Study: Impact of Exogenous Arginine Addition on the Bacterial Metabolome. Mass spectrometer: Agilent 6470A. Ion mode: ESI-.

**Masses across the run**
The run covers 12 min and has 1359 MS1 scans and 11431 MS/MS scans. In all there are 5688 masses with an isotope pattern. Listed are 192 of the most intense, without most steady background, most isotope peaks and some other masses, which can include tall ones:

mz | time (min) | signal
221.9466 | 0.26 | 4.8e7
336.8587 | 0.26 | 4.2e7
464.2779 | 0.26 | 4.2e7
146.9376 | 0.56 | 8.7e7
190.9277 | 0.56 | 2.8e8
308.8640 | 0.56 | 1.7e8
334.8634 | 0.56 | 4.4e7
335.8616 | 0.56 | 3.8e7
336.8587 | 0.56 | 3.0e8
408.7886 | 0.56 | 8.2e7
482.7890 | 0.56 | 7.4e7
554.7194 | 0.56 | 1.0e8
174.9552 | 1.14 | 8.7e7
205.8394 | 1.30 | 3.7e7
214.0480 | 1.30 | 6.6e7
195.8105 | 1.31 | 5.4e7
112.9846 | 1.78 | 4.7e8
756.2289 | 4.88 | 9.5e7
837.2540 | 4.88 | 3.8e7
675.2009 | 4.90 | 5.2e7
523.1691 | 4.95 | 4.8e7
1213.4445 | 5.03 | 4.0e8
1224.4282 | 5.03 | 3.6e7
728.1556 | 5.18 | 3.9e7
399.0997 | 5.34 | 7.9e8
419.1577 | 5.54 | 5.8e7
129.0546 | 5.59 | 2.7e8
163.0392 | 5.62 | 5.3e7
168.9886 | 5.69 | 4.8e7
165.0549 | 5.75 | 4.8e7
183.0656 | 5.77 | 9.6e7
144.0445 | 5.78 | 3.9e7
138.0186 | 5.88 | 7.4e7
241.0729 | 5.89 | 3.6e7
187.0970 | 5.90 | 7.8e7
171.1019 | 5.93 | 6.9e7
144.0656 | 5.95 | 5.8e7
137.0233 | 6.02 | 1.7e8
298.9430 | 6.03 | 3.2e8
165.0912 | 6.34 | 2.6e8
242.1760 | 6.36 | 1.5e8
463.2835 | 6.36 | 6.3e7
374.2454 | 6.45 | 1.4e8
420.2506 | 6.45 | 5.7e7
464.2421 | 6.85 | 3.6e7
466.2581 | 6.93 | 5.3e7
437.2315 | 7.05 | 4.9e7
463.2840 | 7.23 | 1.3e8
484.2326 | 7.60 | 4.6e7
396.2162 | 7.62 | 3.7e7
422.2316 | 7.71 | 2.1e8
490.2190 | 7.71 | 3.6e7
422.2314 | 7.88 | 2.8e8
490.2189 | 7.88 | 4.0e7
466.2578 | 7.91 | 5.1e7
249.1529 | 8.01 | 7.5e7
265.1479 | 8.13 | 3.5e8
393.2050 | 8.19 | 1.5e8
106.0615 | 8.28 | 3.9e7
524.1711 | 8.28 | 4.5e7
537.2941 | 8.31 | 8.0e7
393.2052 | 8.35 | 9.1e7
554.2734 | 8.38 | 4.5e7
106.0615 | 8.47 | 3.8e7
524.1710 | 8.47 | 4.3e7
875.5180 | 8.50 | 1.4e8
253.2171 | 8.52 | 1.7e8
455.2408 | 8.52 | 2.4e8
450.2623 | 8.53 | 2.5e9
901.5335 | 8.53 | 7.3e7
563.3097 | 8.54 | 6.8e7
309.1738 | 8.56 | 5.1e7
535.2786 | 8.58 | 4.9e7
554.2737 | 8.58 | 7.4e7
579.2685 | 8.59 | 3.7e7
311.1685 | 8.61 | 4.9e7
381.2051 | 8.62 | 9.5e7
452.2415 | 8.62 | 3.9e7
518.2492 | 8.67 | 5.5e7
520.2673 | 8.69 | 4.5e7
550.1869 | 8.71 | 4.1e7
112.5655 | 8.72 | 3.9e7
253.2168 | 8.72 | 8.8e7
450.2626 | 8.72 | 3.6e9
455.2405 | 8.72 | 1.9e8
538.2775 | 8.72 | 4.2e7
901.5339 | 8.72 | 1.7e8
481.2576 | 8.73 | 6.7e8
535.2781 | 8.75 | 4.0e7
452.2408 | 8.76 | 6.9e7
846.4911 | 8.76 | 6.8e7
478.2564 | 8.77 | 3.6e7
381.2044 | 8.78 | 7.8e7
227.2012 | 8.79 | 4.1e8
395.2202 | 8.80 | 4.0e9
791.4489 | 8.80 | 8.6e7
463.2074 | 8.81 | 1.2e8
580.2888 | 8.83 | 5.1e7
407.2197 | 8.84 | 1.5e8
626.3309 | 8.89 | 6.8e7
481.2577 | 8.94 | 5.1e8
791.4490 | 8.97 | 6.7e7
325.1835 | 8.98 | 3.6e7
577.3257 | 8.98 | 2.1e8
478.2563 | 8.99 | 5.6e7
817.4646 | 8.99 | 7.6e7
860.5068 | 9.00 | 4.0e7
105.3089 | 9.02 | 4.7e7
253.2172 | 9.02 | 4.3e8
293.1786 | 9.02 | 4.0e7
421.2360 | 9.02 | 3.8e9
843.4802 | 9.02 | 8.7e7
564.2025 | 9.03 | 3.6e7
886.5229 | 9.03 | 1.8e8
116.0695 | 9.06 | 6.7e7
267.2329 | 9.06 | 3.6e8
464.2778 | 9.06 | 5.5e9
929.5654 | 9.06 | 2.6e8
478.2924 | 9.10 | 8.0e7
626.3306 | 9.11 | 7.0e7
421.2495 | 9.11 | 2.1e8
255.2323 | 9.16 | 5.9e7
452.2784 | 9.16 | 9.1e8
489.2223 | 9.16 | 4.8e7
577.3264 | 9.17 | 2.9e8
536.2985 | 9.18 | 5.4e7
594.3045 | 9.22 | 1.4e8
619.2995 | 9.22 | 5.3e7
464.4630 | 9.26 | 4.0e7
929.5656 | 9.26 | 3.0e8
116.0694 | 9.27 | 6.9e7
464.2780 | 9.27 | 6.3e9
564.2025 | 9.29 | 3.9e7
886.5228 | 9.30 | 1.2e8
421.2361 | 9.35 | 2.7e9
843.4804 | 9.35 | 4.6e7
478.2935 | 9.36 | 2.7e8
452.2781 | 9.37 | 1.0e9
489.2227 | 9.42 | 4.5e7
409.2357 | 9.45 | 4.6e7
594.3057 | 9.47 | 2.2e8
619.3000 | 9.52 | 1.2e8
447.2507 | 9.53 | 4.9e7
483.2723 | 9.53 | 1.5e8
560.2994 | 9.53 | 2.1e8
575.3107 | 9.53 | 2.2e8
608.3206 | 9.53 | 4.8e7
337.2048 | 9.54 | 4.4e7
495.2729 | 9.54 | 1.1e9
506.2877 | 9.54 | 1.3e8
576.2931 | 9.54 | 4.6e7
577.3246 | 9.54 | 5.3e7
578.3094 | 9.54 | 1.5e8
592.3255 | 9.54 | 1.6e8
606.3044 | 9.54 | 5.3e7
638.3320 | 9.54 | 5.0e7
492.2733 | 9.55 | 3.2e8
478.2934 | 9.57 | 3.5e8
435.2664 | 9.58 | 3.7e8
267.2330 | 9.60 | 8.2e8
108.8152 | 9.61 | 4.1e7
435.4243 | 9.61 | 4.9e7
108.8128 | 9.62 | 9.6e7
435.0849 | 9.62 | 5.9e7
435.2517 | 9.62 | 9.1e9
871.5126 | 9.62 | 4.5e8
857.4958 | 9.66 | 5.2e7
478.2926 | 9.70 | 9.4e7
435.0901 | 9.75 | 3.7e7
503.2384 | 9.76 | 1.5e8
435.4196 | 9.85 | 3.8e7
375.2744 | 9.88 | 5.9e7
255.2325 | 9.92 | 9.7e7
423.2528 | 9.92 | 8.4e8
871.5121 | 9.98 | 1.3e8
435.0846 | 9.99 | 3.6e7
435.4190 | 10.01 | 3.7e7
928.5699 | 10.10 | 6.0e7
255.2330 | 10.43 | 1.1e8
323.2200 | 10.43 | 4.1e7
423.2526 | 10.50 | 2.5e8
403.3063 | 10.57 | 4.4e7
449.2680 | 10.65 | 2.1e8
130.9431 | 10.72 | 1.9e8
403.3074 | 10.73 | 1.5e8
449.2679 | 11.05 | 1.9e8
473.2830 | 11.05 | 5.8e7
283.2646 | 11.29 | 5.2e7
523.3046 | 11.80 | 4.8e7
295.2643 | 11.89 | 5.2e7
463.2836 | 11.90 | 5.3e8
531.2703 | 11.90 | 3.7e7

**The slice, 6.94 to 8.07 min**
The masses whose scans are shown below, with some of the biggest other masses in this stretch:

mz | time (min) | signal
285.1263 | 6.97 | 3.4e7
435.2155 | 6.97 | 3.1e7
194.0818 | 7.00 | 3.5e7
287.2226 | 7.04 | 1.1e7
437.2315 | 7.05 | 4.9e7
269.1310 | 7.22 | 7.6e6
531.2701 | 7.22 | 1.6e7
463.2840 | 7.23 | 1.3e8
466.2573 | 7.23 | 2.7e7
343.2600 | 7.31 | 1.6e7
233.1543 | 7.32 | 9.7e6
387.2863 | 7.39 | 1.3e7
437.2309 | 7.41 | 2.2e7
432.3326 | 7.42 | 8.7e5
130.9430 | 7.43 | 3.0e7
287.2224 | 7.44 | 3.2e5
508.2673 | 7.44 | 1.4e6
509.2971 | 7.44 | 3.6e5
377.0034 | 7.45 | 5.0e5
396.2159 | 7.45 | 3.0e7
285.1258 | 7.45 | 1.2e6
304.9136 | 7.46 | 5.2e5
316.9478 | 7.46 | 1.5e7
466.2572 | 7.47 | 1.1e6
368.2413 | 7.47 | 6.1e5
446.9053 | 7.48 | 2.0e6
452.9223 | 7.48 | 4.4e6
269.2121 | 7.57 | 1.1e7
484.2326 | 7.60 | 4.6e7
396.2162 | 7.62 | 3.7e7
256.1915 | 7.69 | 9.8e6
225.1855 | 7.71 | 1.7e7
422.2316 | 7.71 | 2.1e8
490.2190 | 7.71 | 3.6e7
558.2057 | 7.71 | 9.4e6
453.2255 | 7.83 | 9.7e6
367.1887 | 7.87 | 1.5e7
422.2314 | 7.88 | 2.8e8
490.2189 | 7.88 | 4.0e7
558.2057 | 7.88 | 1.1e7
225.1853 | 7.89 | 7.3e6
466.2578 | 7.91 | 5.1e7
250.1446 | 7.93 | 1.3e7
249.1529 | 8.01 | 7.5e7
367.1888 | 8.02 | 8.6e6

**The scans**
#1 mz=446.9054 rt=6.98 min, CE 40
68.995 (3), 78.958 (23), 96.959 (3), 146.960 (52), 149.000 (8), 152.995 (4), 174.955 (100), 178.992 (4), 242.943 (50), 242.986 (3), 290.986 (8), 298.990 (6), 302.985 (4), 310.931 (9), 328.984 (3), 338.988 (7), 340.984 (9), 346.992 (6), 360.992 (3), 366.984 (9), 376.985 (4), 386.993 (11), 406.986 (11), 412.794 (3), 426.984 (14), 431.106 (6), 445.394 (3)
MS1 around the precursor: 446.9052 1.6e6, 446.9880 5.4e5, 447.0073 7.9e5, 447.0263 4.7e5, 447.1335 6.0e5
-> Likely inorganic or metal-containing ion. Estimated probability 0.65. The spectrum may be mixed.

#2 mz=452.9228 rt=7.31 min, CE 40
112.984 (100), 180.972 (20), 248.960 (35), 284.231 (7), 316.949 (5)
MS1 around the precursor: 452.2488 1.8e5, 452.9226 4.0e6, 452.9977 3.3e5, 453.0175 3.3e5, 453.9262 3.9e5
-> Likely inorganic or metal-containing ion. Estimated probability 0.80.

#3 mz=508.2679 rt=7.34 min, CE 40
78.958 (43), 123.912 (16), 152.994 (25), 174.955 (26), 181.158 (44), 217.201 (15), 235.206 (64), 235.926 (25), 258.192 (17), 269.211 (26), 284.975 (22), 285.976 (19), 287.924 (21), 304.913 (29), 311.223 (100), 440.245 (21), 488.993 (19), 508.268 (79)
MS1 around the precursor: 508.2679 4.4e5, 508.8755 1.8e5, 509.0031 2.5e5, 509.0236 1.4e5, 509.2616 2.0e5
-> C23H43NO9P-; most likely C23H44NO9P as [M-H]-. No structure assigned. A better scan would help confirm this. Estimated probability 0.77. The spectrum may be mixed.
Fragment ions:
- m/z 78.958 O3P-
- m/z 152.994 C3H6O5P-
- m/z 181.158 C12H21O-
- m/z 235.206 C16H27O-
- m/z 269.211 C16H29O3-
- m/z 311.223 C18H31O4-
- m/z 508.268 C23H43NO9P- precursor

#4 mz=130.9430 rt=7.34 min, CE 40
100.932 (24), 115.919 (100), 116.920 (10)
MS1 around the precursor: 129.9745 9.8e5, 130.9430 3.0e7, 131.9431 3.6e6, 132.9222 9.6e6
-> Likely inorganic or metal-containing ion. Estimated probability 0.80.

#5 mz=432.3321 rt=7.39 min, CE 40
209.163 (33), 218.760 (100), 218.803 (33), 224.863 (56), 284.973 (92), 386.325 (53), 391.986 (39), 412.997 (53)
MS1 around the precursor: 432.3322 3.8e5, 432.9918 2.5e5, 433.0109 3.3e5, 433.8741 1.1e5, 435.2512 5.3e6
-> Ion formula probably C23H46NO6-. Much of the strong signal is not assigned to this ion. The spectrum may be mixed.

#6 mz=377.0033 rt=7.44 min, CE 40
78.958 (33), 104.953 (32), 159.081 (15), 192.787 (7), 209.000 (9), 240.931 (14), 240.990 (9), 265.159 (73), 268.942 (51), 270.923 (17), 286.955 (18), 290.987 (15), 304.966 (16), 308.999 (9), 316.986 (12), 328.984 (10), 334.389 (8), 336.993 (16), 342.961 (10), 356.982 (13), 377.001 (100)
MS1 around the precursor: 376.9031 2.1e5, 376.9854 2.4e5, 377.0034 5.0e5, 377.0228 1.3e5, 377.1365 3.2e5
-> Likely inorganic or metal-containing ion. Estimated probability 0.80. The spectrum may be mixed.

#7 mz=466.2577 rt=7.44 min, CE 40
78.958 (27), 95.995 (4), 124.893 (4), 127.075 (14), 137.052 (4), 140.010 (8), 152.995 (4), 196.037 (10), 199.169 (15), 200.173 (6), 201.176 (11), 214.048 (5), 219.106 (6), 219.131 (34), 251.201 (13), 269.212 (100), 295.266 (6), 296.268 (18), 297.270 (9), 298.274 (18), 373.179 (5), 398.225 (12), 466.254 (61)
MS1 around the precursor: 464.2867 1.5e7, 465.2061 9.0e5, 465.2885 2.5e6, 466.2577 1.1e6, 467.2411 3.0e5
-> Tentatively the lipid PE 16:0 (C21H42NO8P, [M-H]-). Estimated probability 0.70.
Fragment ions:
- m/z 78.958 O3P-
- m/z 127.075 C7H11O2-
- m/z 140.010 C2H7NO4P-
- m/z 152.995 C3H6O5P-
- m/z 196.037 C5H11NO5P-
- m/z 199.169 C12H23O2-
- m/z 251.201 C16H27O2-
- m/z 269.212 C19H27N-•
- m/z 298.274 C18H36NO2-
- m/z 466.254 C21H41NO8P- precursor

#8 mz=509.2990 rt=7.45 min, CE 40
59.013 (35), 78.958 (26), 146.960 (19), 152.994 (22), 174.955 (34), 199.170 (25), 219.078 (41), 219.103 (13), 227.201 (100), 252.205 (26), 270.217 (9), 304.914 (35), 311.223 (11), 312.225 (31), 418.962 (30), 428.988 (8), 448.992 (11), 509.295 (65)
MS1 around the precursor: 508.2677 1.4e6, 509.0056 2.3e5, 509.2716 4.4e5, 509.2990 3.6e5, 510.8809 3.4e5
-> Ion formula probably C24H45O11-. A better scan would help confirm this. Much of the strong signal is not assigned to this ion. The spectrum may be mixed.

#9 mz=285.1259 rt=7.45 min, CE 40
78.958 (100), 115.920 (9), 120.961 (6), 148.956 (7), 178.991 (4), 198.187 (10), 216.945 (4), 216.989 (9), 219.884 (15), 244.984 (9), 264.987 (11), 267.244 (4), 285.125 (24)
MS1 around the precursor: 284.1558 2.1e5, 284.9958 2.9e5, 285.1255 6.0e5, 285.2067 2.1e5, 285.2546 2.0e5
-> Candidate ion formulas, none certain: C14H22O4P- 0.19. The spectrum may be mixed.

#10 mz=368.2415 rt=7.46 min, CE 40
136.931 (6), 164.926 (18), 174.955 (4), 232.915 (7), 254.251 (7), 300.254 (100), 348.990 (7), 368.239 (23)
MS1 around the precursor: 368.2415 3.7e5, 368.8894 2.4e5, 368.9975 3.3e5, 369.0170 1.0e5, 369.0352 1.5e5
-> Candidate ion formulas, none certain: C20H34NO5- 0.14.

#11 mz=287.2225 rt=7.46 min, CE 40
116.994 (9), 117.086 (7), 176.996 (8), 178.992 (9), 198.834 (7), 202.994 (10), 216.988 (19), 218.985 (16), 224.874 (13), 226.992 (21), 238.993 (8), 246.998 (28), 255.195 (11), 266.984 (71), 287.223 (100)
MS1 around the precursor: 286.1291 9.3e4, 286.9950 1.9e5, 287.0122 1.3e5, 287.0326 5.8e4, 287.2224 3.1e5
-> Ion formula probably C16H31O4-. The spectrum may be mixed.

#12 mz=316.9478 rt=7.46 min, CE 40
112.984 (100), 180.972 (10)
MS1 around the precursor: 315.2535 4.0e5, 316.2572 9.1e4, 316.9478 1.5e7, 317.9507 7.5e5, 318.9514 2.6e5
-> Likely salt cluster ion: C5HO6F6Na2-. Estimated probability 0.95.

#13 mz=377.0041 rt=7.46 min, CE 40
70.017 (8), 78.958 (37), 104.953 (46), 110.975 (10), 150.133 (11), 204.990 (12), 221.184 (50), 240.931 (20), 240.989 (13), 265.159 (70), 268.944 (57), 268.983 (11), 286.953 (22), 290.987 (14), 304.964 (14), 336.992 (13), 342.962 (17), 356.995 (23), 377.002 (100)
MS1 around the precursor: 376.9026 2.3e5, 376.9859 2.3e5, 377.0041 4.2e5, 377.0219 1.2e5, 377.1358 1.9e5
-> Likely inorganic or metal-containing ion. Estimated probability 0.80. The spectrum may be mixed.

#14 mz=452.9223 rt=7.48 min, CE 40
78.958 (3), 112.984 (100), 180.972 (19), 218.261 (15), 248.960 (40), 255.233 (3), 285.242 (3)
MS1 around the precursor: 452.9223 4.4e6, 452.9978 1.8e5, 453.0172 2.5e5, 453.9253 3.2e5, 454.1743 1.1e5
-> Likely inorganic or metal-containing ion. Estimated probability 0.80.

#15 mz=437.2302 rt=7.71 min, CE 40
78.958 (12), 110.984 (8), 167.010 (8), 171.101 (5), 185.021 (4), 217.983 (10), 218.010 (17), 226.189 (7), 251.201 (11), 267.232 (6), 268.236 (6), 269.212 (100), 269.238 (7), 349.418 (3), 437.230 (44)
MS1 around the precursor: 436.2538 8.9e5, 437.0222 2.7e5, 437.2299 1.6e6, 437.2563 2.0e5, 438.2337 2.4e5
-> Ion formula probably C20H38O8P-. Estimated probability 0.71.
Fragment ions:
- m/z 78.958 O3P-
- m/z 110.984 CH4O4P-
- m/z 167.010 C4H8O5P-
- m/z 171.101 C9H15O3-
- m/z 185.021 C4H10O6P-
- m/z 251.201 C16H27O2-
- m/z 267.232 C17H31O2-
- m/z 269.212 C16H29O3-
- m/z 437.230 C20H38O8P- precursor

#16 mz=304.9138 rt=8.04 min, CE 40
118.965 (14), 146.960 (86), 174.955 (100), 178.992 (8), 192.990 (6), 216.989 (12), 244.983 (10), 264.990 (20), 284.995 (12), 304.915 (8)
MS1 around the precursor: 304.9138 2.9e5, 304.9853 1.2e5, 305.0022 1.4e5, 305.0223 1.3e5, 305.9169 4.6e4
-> Likely inorganic or metal-containing ion. Estimated probability 0.80. The spectrum may be mixed.

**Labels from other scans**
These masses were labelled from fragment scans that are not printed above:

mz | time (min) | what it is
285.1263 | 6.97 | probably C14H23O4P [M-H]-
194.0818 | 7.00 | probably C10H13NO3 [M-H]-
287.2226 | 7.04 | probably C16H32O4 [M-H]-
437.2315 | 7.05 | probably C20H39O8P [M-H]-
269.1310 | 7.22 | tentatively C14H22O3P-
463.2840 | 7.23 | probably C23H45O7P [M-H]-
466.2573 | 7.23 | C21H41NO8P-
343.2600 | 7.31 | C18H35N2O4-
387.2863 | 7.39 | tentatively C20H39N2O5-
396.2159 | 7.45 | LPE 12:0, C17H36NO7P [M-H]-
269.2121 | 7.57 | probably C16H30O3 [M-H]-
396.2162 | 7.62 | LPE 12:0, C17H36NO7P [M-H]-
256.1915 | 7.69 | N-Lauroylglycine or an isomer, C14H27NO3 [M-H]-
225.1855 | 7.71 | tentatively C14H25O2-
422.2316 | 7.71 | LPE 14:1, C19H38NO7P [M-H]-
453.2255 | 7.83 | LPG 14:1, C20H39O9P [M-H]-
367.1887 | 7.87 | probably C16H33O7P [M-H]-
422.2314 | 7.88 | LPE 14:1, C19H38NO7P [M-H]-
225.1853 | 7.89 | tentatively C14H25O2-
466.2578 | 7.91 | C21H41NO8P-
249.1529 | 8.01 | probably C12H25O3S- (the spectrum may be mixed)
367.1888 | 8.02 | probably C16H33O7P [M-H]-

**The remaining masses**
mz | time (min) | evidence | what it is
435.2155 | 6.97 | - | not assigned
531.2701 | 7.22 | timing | probably [M-H+HCOONa]- of the molecule that gives 463.2840 (C23H45O7P)
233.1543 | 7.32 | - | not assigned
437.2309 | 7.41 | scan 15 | tentatively C20H38O8P-
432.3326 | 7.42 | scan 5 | tentatively C23H46NO6- (the spectrum may be mixed)
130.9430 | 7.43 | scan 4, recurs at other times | probably an inorganic or metal-containing ion (perhaps background, or a peak's tail)
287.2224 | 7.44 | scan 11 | tentatively C16H31O4- (the spectrum may be mixed)
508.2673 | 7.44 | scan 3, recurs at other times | probably C23H44NO9P [M-H]- (the spectrum may be mixed) (perhaps background, or a peak's tail)
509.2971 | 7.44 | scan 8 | tentatively C24H45O11- (the spectrum may be mixed)
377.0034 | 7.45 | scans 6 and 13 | probably an inorganic or metal-containing ion
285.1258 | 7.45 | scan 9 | not assigned
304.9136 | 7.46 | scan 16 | probably an inorganic or metal-containing ion
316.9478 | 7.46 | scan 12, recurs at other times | probably a salt cluster ion (perhaps background, or a peak's tail)
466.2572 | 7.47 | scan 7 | tentatively PE 16:0, C21H42NO8P [M-H]-
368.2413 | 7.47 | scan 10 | not assigned
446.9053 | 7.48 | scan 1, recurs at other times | probably an inorganic or metal-containing ion (perhaps background, or a peak's tail)
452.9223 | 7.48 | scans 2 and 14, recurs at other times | probably an inorganic or metal-containing ion (perhaps background, or a peak's tail)
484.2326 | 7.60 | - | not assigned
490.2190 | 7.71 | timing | probably [M-H+HCOONa]- of the molecule that gives 422.2316 (LPE 14:1)
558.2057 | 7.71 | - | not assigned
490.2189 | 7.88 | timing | probably [M-H+HCOONa]- of the molecule that gives 422.2314 (LPE 14:1)
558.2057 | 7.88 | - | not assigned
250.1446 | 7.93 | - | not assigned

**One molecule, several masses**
- At 7.23 min, 2 masses probably come from one molecule, C23H45O7P: 463.2840 [M-H]- and 531.2701 [M-H+HCOONa]-.
- At 7.71 min, 2 masses probably come from one molecule, LPE 14:1 (C19H38NO7P): 422.2316 [M-H]- and 490.2190 [M-H+HCOONa]-.
- At 7.88 min, 2 masses probably come from one molecule, LPE 14:1 (C19H38NO7P): 422.2314 [M-H]- and 490.2189 [M-H+HCOONa]-.